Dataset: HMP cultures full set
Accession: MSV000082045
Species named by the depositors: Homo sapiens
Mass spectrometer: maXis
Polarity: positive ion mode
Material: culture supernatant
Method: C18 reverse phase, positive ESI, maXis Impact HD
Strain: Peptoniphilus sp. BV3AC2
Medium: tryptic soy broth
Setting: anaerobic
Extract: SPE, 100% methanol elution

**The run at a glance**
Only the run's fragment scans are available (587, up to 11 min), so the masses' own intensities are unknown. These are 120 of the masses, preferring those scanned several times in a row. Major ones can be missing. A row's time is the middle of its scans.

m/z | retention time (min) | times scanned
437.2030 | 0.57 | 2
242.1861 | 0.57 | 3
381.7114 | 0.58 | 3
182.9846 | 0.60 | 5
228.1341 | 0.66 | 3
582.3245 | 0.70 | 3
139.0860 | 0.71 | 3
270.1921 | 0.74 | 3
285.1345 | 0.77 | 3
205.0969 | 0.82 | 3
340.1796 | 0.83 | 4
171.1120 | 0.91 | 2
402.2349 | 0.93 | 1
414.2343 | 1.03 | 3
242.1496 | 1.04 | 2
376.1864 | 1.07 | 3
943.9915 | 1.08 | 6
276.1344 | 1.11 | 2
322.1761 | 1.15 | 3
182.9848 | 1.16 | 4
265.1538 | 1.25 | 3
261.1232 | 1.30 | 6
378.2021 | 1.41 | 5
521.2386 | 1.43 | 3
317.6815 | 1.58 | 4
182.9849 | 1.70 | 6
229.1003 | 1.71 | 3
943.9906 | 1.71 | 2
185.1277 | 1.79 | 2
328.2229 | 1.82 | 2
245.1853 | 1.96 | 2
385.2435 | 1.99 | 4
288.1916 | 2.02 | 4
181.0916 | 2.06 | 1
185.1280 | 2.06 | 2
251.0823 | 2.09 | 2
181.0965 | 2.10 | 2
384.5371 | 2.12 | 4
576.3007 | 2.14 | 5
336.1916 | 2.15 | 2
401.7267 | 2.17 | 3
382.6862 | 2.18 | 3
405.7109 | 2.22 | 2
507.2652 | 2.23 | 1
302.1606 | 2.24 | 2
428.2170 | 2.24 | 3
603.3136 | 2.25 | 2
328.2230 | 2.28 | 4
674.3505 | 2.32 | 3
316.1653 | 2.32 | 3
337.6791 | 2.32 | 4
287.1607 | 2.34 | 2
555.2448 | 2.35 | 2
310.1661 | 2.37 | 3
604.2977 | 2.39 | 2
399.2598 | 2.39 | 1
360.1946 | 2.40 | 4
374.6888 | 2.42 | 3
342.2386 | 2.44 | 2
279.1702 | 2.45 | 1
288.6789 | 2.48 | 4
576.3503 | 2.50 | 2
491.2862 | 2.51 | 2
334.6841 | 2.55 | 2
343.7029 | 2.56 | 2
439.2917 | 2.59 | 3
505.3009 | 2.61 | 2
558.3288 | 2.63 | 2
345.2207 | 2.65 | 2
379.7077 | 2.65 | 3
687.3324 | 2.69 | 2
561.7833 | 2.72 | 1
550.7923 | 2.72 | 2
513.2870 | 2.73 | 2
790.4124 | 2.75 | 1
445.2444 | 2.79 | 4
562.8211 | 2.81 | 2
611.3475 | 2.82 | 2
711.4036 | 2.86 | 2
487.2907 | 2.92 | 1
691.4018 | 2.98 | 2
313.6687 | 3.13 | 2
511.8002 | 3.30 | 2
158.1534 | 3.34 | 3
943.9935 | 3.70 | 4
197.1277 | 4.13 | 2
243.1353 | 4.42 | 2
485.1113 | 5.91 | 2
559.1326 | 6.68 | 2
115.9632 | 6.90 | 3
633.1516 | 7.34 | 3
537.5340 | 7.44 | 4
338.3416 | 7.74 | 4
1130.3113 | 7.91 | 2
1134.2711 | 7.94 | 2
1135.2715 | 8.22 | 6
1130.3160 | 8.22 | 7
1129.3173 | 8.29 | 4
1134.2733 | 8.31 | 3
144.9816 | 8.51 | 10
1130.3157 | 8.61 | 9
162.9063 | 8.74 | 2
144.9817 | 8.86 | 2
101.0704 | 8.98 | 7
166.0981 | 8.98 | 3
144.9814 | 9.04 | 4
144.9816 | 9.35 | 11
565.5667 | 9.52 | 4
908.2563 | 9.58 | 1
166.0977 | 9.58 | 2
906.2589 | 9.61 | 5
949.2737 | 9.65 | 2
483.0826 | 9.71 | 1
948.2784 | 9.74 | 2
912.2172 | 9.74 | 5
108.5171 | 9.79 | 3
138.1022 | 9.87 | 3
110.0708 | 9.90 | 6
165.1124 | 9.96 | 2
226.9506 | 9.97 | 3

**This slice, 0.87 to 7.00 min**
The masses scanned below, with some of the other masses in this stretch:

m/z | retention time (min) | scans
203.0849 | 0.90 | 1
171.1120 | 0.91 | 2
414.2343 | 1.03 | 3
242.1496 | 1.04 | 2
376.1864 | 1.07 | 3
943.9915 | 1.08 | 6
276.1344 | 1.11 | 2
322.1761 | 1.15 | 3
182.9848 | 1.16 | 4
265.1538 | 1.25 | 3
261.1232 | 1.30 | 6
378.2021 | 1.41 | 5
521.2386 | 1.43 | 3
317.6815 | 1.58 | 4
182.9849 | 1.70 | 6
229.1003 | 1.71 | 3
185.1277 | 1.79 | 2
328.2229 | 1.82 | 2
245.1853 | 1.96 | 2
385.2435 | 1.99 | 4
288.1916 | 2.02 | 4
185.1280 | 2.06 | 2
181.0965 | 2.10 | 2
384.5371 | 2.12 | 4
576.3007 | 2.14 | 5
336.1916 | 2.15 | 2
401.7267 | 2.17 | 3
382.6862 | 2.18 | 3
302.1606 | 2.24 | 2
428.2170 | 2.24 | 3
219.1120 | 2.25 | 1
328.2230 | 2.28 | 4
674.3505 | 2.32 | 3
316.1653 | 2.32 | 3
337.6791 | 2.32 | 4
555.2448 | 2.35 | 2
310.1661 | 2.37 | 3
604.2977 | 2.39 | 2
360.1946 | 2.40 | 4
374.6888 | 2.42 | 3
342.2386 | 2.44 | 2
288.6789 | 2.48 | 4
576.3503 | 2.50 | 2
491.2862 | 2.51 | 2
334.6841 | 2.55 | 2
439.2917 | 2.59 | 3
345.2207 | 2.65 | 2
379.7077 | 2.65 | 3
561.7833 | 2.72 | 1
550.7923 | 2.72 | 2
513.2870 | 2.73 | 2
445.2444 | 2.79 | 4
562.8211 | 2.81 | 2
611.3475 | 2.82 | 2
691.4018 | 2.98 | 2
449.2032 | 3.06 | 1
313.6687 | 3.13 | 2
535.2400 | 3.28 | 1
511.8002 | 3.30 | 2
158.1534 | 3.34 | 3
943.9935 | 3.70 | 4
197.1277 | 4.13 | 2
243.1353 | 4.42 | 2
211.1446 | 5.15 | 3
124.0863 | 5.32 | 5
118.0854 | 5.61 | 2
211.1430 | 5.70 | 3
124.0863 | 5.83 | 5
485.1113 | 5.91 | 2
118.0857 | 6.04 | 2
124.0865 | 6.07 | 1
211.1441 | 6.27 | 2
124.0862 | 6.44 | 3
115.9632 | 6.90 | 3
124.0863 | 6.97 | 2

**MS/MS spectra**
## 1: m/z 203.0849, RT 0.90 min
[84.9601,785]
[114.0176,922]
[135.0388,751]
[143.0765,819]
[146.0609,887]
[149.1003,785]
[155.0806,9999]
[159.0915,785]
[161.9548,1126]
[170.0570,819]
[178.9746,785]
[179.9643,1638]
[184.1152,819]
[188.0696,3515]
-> C8H15N2O2S+; most likely C8H14N2O2S as [M+H]+. No structure assigned. This scan alone may not settle the call. Confidence 0.92.
Assigned peaks: 155.0806 = C7H11N2O2+

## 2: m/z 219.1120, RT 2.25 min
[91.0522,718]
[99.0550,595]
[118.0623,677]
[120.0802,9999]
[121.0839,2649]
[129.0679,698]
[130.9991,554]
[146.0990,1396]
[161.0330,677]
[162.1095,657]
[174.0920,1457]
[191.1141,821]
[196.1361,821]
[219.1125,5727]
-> C12H15N2O2+; most likely C12H14N2O2 as [M+H]+. No structure assigned. Confidence 0.93. Class: Carboxylic acids and derivatives. This scan alone may not settle the call.
Possible structures for C12H14N2O2 [M+H]+ (probability): Cyclo(L-Phe-Ala), CC1NC(=O)C(Cc2ccccc2)NC1=O 40% | not listed 60%
Assigned peaks: 99.0550 = C4H7N2O+ | 120.0802 = C8H10N+ | 161.0330 = C8H5N2O2+ | 174.0920 = C11H12NO+ | 219.1125 = precursor

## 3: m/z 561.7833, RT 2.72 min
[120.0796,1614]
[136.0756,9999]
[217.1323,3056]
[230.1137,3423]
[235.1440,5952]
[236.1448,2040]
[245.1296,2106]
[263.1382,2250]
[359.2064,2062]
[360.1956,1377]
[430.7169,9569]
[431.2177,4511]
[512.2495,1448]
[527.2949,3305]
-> Unknown.

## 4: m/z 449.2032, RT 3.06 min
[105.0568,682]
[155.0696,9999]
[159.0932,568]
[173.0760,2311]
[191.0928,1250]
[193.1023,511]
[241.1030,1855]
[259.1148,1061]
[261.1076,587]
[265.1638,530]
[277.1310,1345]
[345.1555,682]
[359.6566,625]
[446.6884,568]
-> C20H33O11+; most likely C20H32O11 as [M+H]+. No structure assigned. Confidence 0.73.
Possible structures for C20H32O11 [M+H]+ (probability): CC(O)CC(=O)OC(C)CC(=O)OC(C)CC(=O)OC(C)CC(=O)OC(C)CC(=O)O 38% | CCC(O)C(=O)OC(CC)C(=O)OC(CC)C(=O)OC(CC)C(=O)OC(CC)C(=O)O 10% | not listed 52%
Assigned peaks: 155.0696 = C8H11O3+ | 259.1148 = C12H19O6+ | 265.1638 = C12H25O6+ | 345.1555 = C16H25O8+

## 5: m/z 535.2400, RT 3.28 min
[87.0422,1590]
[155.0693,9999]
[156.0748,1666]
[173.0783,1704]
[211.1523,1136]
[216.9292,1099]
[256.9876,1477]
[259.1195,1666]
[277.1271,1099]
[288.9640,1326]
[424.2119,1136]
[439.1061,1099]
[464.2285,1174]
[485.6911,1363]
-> Tentative composition C24H39O13+. This scan alone may not settle the call. Some main peaks are unassigned, so the spectrum may be mixed.

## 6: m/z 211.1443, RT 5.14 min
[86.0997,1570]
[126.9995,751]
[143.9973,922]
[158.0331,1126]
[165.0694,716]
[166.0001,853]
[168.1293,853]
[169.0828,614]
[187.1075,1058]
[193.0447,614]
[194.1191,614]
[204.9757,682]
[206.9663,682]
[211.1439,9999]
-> Ion formula C11H19N2O2+; adduct and structure open. This scan alone may not settle the call.

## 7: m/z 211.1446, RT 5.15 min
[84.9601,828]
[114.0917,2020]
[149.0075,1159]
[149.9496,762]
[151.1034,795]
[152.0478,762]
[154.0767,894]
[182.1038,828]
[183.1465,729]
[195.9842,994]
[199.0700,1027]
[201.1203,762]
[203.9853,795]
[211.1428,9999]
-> Tentatively Cyclo(proline-leucine), CC(C)CC1NC(=O)C2CCCN2C1=O or a related isomer (C11H18N2O2, [M+H]+).

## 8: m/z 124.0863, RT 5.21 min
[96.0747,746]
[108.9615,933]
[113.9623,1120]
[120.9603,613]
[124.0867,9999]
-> Tentative composition C6H10N3+.

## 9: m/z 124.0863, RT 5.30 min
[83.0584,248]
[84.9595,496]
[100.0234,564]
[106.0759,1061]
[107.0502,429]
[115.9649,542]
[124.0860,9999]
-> Tentative composition C6H10N3+. This scan alone may not settle the call.

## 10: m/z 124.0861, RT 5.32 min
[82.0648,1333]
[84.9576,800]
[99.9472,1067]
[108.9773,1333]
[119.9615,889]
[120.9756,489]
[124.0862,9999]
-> Tentative composition C6H10N3+. This scan alone may not settle the call.

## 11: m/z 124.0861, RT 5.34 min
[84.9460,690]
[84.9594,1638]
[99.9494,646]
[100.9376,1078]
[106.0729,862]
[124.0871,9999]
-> Ion formula C6H10N3+; adduct and structure open. This scan alone may not settle the call.

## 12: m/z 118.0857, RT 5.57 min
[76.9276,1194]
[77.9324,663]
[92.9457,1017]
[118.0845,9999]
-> Tentative composition C5H12NO2+.

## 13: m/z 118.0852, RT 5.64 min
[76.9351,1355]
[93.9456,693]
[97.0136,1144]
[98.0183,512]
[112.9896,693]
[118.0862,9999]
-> Ion formula C5H12NO2+; adduct and structure open. This scan alone may not settle the call.

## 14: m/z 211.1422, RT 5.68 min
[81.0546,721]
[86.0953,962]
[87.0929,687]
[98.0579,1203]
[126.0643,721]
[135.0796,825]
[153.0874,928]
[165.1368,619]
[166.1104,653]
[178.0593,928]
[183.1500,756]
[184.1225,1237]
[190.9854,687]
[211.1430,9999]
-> Ion formula C11H19N2O2+; adduct and structure open. This scan alone may not settle the call.

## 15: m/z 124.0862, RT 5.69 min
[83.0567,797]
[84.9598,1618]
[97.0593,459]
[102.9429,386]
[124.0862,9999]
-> Tentative composition C6H10N3+. This scan alone may not settle the call.

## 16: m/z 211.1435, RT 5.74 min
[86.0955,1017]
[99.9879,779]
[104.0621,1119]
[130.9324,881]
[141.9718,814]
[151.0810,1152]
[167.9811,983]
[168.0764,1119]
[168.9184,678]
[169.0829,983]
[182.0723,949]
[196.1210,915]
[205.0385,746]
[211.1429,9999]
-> Ion formula C11H19N2O2+; adduct and structure open. This scan alone may not settle the call.

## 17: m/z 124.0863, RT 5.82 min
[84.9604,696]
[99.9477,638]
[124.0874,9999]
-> Tentative composition C6H10N3+. This scan alone may not settle the call.

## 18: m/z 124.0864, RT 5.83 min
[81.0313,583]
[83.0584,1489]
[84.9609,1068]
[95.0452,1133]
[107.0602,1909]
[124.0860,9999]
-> Ion formula C6H10N3+; adduct and structure open.

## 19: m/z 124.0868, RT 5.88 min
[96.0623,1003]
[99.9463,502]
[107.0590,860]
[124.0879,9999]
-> C6H10N3+; most likely C6H9N3 as [M+H]+. No structure assigned.

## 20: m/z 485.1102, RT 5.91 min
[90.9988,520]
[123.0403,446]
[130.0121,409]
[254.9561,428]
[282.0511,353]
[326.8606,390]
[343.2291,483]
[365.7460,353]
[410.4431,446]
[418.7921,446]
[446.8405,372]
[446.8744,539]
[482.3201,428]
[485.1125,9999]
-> Tentative composition C23H21F3N2NaO3S+. Another ion of the same compound would help confirm this.

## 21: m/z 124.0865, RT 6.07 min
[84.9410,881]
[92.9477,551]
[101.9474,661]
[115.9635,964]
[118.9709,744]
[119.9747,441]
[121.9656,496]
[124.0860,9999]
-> Tentative composition C6H10N3+.

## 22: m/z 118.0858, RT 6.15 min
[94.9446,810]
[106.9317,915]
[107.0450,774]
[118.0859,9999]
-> Tentative composition C5H12NO2+.

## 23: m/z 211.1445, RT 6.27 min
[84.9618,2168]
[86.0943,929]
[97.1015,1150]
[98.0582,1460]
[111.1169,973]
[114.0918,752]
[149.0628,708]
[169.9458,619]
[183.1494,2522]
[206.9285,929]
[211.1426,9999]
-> Tentative composition C11H19N2O2+.

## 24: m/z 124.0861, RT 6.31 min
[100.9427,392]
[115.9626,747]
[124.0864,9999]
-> Tentative composition C6H10N3+. This scan alone may not settle the call.

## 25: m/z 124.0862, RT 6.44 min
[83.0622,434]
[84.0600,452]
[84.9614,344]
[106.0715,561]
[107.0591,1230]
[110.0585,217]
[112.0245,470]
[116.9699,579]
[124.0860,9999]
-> Tentative composition C6H10N3+.

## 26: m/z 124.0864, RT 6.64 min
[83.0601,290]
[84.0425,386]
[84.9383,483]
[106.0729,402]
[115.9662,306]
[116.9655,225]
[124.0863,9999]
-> Ion formula C6H10N3+; adduct and structure open. This scan alone may not settle the call.

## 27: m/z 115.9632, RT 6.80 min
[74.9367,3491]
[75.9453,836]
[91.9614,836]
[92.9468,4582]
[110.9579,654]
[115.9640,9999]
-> Reads as inorganic or metal-containing ion. Confidence 0.80.

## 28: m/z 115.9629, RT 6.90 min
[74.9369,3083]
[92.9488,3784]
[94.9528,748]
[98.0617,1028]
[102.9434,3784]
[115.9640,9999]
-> Reads as inorganic or metal-containing ion. This scan alone may not settle the call. Confidence 0.77.

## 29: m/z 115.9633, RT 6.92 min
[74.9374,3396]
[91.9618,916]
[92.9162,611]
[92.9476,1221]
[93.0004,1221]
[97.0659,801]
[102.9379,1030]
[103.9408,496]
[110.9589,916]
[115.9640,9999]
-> Reads as inorganic or metal-containing ion. Confidence 0.80.

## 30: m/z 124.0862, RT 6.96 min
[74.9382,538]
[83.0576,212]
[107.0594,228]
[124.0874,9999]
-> Tentative composition C6H10N3+.

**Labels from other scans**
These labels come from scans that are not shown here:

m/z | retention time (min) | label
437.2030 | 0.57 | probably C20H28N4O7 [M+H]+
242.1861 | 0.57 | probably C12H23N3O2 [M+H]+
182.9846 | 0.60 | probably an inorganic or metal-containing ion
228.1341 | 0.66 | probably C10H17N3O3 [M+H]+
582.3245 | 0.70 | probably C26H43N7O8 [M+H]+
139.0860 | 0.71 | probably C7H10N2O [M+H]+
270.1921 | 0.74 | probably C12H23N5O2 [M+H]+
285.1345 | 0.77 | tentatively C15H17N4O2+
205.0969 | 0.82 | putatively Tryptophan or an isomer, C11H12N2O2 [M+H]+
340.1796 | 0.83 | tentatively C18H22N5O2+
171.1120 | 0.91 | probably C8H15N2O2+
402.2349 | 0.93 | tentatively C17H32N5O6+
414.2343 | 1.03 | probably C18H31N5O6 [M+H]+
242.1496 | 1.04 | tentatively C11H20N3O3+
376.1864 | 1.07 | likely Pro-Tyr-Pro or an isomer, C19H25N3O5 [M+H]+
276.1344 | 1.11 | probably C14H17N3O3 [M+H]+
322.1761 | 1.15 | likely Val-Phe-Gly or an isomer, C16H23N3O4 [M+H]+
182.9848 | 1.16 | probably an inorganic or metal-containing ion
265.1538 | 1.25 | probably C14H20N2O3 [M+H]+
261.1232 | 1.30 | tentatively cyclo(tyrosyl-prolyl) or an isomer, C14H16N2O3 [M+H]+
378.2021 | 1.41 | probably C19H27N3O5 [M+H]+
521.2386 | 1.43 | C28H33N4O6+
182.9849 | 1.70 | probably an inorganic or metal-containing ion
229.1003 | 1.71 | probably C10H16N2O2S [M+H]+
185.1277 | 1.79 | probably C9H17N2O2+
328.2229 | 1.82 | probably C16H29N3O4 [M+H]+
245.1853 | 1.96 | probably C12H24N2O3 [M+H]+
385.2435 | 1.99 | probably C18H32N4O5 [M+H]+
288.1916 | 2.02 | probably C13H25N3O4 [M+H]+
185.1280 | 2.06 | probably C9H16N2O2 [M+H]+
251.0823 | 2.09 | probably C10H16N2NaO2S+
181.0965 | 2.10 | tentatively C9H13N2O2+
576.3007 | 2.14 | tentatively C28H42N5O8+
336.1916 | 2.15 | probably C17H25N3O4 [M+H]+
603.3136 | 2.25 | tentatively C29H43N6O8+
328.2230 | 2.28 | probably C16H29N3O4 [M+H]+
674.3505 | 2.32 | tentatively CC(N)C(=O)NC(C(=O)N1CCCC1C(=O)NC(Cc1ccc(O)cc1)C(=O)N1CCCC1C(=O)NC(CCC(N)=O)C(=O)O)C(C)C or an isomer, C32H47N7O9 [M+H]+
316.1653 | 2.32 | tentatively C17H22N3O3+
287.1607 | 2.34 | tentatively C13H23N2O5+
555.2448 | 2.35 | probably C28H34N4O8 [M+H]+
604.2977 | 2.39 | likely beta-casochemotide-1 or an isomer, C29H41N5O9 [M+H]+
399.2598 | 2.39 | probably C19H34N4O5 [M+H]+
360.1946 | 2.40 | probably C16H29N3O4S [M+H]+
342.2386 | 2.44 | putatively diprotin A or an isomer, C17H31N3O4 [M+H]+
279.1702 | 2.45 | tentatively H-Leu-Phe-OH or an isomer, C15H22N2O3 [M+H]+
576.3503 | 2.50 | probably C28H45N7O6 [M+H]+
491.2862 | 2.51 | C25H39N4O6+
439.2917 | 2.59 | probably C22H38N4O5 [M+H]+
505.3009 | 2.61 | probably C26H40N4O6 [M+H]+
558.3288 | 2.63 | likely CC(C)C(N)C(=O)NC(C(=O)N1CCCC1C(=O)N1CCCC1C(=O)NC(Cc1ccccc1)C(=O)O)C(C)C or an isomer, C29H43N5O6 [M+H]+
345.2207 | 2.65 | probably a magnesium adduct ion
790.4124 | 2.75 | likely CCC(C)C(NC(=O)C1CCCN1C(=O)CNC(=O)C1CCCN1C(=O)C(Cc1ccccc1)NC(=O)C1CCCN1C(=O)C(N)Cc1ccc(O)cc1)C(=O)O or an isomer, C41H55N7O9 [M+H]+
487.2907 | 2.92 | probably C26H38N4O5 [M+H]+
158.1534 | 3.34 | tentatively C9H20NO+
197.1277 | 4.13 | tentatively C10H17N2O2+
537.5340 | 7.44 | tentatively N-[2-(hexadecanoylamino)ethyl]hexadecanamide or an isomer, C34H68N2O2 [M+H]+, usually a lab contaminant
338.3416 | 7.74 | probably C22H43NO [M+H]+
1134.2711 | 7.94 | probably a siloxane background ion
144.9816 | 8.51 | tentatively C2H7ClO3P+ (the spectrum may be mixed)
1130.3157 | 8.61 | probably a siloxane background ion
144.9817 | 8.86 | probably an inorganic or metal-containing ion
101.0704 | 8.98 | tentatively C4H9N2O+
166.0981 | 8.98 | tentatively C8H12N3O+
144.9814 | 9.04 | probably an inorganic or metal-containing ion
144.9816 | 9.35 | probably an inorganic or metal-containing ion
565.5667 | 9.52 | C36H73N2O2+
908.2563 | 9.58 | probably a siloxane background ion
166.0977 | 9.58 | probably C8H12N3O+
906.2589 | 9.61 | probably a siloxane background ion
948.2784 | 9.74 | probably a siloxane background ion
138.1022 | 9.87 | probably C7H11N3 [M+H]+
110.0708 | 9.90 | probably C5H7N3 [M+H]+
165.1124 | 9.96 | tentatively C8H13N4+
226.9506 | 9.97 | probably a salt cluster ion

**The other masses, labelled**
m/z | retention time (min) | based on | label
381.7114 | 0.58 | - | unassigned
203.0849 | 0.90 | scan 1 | probably C8H14N2O2S [M+H]+
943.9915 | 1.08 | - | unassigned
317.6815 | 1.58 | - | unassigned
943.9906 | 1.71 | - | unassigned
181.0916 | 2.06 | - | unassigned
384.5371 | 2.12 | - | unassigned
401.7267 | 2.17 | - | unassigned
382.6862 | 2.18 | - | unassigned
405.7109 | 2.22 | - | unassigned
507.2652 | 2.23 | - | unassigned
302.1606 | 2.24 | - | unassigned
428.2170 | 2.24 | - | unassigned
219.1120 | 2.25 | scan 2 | probably C12H14N2O2 [M+H]+
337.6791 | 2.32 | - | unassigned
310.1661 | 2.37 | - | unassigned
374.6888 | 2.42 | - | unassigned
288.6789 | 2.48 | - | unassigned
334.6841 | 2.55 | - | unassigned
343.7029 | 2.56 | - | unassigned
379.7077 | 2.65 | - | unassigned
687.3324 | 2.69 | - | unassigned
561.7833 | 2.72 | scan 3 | unassigned
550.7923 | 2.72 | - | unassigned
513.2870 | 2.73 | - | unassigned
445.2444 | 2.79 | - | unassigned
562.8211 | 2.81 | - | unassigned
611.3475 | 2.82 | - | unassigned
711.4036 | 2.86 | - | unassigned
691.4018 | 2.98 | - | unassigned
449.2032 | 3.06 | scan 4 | probably C20H32O11 [M+H]+
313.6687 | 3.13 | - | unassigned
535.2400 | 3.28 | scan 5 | tentatively C24H39O13+ (the spectrum may be mixed)
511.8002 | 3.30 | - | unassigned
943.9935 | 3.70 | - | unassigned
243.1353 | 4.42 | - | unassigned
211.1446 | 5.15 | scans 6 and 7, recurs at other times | tentatively Cyclo(proline-leucine) or an isomer, C11H18N2O2 [M+H]+ (perhaps background, or a peak's tail)
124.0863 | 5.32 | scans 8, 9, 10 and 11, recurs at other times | tentatively C6H10N3+ (perhaps background, or a peak's tail)
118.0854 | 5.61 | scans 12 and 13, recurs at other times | tentatively C5H12NO2+ (perhaps background, or a peak's tail)
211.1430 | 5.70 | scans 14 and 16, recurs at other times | probably C11H19N2O2+ (perhaps background, or a peak's tail)
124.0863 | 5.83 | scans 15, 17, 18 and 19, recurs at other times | probably C6H9N3 [M+H]+ (perhaps background, or a peak's tail)
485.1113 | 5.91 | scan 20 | tentatively C23H21F3N2NaO3S+
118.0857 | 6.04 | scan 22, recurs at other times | tentatively C5H12NO2+ (perhaps background, or a peak's tail)
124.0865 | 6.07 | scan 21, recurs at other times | tentatively C6H10N3+ (perhaps background, or a peak's tail)
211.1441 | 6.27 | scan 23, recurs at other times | tentatively C11H19N2O2+ (perhaps background, or a peak's tail)
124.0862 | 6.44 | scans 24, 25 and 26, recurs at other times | tentatively C6H10N3+ (perhaps background, or a peak's tail)
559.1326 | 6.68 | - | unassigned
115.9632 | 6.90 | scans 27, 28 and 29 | probably an inorganic or metal-containing ion
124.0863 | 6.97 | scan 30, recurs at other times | tentatively C6H10N3+ (perhaps background, or a peak's tail)
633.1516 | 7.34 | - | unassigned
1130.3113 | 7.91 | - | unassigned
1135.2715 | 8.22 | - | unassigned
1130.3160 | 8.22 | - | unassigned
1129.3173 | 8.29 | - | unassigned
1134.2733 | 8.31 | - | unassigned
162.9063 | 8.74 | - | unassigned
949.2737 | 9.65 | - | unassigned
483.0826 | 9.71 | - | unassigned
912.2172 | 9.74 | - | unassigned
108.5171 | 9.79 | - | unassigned